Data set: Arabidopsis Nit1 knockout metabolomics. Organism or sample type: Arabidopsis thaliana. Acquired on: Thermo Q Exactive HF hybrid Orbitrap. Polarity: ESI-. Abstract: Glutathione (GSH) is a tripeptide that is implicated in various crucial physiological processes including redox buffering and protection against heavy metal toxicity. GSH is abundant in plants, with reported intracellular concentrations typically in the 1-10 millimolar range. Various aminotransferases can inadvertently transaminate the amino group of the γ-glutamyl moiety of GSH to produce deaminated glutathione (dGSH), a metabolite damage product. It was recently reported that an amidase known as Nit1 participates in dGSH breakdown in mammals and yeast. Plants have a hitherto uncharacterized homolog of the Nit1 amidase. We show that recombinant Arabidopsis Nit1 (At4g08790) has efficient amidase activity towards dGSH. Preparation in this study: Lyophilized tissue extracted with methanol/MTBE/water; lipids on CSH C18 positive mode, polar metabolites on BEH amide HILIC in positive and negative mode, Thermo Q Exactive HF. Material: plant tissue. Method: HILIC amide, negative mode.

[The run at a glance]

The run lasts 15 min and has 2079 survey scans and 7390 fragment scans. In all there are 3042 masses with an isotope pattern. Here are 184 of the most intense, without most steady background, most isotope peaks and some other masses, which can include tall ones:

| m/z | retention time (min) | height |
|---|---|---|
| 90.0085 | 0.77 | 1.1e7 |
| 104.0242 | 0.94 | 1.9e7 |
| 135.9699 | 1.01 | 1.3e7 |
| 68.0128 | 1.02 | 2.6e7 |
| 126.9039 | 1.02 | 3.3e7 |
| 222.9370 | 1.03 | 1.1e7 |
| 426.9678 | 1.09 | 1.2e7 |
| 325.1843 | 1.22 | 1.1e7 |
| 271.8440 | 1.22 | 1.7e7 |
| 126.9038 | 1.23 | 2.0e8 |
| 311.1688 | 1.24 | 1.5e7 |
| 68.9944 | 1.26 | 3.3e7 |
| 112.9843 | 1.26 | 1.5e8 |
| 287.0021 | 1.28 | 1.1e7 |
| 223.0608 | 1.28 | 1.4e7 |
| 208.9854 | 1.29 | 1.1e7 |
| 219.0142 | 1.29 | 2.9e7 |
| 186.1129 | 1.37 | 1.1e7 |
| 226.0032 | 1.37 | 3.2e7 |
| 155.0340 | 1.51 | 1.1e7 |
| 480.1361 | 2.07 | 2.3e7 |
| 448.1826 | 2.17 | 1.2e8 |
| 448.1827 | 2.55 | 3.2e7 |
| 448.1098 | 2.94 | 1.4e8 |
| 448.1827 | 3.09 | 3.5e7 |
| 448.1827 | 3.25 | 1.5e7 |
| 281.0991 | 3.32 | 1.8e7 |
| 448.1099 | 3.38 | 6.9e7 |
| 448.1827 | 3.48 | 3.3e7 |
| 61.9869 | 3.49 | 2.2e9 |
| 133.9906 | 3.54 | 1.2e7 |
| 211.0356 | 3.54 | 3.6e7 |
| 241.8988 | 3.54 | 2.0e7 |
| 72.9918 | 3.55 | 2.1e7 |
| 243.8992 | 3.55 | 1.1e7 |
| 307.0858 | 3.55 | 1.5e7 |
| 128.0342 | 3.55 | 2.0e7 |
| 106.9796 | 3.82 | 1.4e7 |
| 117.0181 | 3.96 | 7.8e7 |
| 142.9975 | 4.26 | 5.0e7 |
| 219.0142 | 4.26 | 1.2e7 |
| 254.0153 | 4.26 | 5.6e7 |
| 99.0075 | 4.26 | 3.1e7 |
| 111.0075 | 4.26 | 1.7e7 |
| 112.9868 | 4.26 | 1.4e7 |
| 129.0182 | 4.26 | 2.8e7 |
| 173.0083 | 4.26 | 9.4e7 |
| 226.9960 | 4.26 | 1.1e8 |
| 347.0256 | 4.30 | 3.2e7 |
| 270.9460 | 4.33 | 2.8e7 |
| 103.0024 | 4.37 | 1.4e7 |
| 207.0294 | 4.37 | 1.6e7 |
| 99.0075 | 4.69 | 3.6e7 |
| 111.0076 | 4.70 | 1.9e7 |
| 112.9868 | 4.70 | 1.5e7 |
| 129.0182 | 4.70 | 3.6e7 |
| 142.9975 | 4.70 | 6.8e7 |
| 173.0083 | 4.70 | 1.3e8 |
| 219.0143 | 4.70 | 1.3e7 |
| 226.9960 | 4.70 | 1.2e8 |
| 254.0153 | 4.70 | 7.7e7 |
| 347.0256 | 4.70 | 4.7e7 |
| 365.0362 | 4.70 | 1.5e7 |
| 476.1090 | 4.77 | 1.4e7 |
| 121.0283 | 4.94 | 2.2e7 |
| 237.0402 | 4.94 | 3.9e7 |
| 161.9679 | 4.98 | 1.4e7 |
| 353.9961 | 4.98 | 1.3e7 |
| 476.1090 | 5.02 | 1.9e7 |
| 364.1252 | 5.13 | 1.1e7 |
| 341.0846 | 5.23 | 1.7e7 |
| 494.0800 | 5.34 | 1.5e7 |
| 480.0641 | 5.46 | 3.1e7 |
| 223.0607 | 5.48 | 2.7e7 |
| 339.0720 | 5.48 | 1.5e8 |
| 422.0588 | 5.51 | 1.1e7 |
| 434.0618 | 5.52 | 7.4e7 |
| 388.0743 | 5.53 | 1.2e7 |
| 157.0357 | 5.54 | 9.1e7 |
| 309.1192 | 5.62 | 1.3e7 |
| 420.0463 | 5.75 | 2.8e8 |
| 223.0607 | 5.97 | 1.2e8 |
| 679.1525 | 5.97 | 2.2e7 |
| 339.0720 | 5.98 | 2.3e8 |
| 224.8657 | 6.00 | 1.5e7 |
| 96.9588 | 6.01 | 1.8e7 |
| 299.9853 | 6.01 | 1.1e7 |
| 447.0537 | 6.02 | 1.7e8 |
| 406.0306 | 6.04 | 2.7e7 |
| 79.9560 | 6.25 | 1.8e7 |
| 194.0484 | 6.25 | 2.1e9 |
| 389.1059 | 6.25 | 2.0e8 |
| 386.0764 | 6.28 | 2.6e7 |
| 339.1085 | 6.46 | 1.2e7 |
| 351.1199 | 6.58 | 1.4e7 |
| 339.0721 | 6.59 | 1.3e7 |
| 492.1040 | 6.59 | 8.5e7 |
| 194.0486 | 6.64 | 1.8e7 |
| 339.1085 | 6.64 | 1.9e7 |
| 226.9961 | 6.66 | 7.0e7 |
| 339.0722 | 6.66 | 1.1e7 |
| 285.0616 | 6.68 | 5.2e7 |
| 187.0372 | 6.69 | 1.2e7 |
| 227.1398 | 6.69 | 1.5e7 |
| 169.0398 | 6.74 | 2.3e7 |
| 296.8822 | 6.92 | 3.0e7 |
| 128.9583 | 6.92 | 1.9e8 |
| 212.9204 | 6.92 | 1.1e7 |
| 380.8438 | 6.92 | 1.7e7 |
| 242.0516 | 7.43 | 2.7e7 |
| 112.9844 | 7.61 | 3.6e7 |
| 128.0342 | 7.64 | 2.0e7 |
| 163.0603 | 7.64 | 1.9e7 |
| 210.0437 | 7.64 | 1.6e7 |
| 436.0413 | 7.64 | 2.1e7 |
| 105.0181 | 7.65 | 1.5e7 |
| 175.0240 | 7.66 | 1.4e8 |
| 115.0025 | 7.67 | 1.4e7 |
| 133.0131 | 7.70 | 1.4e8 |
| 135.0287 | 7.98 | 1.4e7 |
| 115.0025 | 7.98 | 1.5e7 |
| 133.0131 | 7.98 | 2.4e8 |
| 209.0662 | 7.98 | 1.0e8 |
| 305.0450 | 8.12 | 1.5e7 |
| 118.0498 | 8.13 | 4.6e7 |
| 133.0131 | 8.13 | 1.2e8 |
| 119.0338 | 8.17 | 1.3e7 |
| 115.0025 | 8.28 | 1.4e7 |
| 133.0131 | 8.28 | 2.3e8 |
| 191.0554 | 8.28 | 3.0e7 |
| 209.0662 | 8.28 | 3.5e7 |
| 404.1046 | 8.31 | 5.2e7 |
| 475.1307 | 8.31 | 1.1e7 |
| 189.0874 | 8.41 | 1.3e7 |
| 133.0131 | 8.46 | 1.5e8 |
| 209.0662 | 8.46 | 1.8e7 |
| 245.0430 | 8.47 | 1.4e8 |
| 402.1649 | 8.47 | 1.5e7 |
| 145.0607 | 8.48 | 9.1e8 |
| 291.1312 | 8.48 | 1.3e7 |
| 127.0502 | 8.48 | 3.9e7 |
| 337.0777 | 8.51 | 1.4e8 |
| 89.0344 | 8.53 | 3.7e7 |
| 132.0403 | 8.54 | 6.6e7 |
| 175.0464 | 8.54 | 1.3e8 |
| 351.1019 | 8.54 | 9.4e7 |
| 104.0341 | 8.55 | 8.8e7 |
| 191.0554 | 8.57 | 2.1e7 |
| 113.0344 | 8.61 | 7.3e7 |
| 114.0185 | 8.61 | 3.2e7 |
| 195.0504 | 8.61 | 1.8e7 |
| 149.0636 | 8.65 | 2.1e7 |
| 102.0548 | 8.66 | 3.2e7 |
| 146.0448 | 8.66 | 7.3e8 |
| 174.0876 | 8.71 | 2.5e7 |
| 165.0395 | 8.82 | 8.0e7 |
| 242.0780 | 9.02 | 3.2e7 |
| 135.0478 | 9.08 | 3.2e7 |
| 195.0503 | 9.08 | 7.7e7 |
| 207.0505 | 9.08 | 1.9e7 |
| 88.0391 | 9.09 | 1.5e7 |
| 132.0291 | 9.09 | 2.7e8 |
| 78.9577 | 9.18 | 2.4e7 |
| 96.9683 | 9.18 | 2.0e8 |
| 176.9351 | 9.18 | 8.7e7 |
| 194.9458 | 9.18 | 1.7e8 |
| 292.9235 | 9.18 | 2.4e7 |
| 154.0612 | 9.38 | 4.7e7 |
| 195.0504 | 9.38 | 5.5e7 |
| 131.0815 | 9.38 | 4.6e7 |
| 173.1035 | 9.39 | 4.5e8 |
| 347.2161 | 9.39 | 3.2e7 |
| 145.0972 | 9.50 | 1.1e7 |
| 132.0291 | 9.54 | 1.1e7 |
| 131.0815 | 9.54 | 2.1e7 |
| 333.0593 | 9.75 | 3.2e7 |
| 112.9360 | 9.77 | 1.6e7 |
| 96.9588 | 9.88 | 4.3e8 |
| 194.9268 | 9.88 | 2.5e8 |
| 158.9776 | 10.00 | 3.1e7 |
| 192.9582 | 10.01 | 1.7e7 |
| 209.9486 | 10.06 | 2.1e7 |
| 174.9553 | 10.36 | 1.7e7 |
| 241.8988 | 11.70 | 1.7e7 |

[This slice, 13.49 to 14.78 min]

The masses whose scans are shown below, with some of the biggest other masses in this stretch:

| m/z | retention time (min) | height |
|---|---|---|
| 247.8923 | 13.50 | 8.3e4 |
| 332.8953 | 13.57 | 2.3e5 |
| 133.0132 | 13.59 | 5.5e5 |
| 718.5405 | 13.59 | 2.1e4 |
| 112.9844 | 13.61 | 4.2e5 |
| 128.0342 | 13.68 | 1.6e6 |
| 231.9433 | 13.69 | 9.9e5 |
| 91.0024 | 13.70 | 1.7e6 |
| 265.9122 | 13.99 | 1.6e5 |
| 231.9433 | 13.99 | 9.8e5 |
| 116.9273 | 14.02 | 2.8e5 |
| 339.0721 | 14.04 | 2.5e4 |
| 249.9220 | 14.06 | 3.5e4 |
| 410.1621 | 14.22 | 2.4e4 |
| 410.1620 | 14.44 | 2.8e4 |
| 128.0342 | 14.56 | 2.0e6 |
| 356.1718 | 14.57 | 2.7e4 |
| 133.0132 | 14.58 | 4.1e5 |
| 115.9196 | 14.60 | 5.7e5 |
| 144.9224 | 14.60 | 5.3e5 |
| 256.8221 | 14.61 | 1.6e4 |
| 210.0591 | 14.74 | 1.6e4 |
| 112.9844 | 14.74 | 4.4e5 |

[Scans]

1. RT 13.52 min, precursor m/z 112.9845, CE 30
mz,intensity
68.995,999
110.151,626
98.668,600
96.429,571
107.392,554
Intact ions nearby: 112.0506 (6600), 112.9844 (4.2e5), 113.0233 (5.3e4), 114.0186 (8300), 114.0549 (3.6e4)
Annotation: The ion is C2F3O2-. This scan alone may not settle the call. Some main peaks are unassigned, so the spectrum may be mixed.

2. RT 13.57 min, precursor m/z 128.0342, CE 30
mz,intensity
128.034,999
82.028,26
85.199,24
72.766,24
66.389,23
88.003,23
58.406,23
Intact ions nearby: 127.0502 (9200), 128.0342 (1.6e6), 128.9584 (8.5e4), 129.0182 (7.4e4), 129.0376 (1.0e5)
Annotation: Tentative composition C5H6NO3-. This scan alone may not settle the call.

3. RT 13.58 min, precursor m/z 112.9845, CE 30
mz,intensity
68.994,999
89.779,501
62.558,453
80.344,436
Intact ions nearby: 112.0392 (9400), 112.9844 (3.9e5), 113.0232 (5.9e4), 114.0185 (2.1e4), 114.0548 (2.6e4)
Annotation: The ion is C2F3O2-. This scan alone may not settle the call. Some main peaks are unassigned, so the spectrum may be mixed.

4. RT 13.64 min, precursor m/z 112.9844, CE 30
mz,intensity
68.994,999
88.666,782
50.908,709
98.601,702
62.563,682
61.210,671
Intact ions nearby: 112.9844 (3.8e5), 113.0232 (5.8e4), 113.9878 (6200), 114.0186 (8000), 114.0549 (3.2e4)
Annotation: The ion is C2F3O2-. This scan alone may not settle the call. Some main peaks are unassigned, so the spectrum may be mixed.

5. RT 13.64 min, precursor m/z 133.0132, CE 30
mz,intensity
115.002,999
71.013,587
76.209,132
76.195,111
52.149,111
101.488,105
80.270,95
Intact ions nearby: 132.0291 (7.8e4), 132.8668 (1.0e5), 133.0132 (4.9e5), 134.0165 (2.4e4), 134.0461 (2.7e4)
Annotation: The ion is C4H5O5-. Estimated probability 0.92.
Assigned peaks:
- 71.013 C3H3O2- (loss of CH2O3)
- 115.002 C4H3O4- (loss of H2O)

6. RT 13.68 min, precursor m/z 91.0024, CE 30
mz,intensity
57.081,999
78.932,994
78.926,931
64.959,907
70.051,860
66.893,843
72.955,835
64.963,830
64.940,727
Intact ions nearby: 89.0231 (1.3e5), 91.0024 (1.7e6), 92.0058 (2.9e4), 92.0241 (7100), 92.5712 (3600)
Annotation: Likely inorganic or metal-containing ion. Estimated probability 0.65.

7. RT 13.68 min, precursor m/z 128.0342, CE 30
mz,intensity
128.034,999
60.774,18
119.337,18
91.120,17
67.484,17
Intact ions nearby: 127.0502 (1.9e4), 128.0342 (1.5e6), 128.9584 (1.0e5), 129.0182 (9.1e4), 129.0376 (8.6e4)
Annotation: Tentative composition C5H6NO3-. This scan alone may not settle the call.

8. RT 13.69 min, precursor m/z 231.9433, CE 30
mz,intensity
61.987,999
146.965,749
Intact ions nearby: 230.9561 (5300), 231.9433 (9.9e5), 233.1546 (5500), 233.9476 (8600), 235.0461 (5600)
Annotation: Likely inorganic or metal-containing ion. Estimated probability 0.80.

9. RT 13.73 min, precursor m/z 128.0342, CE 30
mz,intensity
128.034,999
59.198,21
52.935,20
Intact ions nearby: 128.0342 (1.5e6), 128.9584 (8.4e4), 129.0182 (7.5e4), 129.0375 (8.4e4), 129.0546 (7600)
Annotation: Tentative composition C5H6NO3-. This scan alone may not settle the call.

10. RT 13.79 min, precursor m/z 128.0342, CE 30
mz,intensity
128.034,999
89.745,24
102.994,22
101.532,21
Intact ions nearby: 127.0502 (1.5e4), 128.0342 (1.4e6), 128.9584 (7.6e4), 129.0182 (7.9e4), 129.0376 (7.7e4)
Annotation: Tentative composition C5H6NO3-. This scan alone may not settle the call.

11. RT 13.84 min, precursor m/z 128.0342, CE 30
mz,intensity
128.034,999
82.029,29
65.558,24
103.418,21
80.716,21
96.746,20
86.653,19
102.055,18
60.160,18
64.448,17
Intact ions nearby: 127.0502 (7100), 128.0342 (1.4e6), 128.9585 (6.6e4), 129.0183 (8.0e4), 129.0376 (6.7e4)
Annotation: Tentative composition C5H6NO3-. This scan alone may not settle the call.

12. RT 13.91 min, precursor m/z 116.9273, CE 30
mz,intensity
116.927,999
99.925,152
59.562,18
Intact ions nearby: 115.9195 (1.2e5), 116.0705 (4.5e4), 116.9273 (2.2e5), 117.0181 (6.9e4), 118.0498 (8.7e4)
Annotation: Likely inorganic or metal-containing ion. This scan alone may not settle the call. Estimated probability 0.78.

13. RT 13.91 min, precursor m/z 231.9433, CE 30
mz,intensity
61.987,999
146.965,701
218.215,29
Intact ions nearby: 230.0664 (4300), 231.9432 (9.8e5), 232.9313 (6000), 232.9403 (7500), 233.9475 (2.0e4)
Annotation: Probably not a sample metabolite as such: salt cluster ion, N3O9Na2-. Estimated probability 0.97.

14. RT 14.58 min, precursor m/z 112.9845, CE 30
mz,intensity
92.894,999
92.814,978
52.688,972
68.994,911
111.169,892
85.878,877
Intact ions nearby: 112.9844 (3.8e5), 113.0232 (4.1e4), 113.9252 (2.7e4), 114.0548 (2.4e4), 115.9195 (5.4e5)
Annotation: The ion is C2F3O2-. This scan alone may not settle the call. Some main peaks are unassigned, so the spectrum may be mixed.

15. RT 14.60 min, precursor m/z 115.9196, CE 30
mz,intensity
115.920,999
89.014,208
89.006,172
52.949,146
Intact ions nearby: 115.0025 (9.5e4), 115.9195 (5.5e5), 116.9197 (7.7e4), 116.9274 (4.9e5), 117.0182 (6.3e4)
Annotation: Likely inorganic or metal-containing ion. This scan alone may not settle the call. Estimated probability 0.78.

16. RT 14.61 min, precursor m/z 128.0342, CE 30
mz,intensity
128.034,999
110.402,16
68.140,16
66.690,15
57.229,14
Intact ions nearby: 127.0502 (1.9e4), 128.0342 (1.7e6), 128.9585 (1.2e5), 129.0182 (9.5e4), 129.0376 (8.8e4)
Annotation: Tentative composition C5H6NO3-. This scan alone may not settle the call.

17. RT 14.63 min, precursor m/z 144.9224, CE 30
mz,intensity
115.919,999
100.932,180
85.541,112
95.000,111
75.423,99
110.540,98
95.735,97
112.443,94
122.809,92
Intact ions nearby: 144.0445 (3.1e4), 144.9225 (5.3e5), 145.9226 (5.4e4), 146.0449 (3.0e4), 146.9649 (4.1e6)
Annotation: Likely inorganic or metal-containing ion. This scan alone may not settle the call. Estimated probability 0.78.

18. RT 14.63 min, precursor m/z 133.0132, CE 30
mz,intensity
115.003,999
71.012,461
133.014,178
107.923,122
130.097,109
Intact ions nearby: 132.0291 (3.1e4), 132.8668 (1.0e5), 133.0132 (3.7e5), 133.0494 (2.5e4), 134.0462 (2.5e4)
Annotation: Tentative composition C4H5O5-. Estimated probability 0.81.
Assigned peaks:
- 71.012 C3H3O2- (loss of CH2O3)
- 115.003 C4H3O4- (loss of H2O)
- 133.014 precursor

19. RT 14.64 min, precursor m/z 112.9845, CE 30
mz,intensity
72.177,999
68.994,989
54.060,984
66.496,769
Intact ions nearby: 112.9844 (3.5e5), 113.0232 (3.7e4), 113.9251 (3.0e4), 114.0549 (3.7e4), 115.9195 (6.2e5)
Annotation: The ion is C2F3O2-. This scan alone may not settle the call. Some main peaks are unassigned, so the spectrum may be mixed.

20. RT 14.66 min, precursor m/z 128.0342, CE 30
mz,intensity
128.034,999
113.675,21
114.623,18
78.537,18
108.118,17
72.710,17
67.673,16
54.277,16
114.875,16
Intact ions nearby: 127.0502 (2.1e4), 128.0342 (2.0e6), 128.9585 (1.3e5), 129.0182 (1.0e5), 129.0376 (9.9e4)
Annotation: Tentative composition C5H6NO3-. This scan alone may not settle the call.

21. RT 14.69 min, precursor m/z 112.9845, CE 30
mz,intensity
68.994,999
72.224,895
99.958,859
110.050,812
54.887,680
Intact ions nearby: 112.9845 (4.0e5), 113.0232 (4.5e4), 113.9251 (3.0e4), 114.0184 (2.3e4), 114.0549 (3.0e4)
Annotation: The ion is C2F3O2-. This scan alone may not settle the call. Some main peaks are unassigned, so the spectrum may be mixed.

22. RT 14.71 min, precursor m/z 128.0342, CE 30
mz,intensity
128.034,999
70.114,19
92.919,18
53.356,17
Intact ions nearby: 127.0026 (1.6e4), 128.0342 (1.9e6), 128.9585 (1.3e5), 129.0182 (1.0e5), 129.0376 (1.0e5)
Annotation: Tentative composition C5H6NO3-. This scan alone may not settle the call.

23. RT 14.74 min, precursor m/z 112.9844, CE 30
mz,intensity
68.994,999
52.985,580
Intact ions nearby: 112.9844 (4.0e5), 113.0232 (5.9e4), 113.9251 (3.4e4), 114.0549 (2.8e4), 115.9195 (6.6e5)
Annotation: [M-H]- of C2HF3O2, probably Trifluoroacetic acid, O=C(O)C(F)(F)F. This scan alone may not settle the call. Estimated probability 0.74.
Assigned peaks:
- 68.994 CF3- (loss of CO2)
Chance of each structure for C2HF3O2 [M-H]-:
- Trifluoroacetic acid, O=C(O)C(F)(F)F 74%
- none of these 26%

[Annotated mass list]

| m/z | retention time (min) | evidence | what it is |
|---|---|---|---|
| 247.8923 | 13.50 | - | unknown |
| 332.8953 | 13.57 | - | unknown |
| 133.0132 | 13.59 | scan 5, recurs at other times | C4H5O5- (perhaps background, or a peak's tail) |
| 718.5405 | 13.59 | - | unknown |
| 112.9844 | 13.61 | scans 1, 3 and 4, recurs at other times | probably C2F3O2- (the spectrum may be mixed) (perhaps background, or a peak's tail) |
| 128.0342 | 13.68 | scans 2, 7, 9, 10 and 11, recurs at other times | tentatively C5H6NO3- (perhaps background, or a peak's tail) |
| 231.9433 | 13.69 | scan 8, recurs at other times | probably an inorganic or metal-containing ion (perhaps background, or a peak's tail) |
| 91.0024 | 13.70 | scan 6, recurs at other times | probably an inorganic or metal-containing ion (perhaps background, or a peak's tail) |
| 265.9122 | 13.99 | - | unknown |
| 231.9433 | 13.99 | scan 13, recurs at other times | probably a salt cluster ion (perhaps background, or a peak's tail) |
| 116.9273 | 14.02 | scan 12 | probably an inorganic or metal-containing ion |
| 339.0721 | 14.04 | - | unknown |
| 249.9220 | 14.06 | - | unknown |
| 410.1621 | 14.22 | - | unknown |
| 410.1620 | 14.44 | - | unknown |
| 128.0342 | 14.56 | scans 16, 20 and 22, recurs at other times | tentatively C5H6NO3- (perhaps background, or a peak's tail) |
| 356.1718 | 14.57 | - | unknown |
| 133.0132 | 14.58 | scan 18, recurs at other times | tentatively C4H5O5- (perhaps background, or a peak's tail) |
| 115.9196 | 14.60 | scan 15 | probably an inorganic or metal-containing ion |
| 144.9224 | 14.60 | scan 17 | probably an inorganic or metal-containing ion |
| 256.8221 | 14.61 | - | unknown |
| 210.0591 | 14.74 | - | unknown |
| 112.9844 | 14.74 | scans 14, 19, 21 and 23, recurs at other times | likely Trifluoroacetic acid, C2HF3O2 [M-H]-, usually a lab contaminant (perhaps background, or a peak's tail) |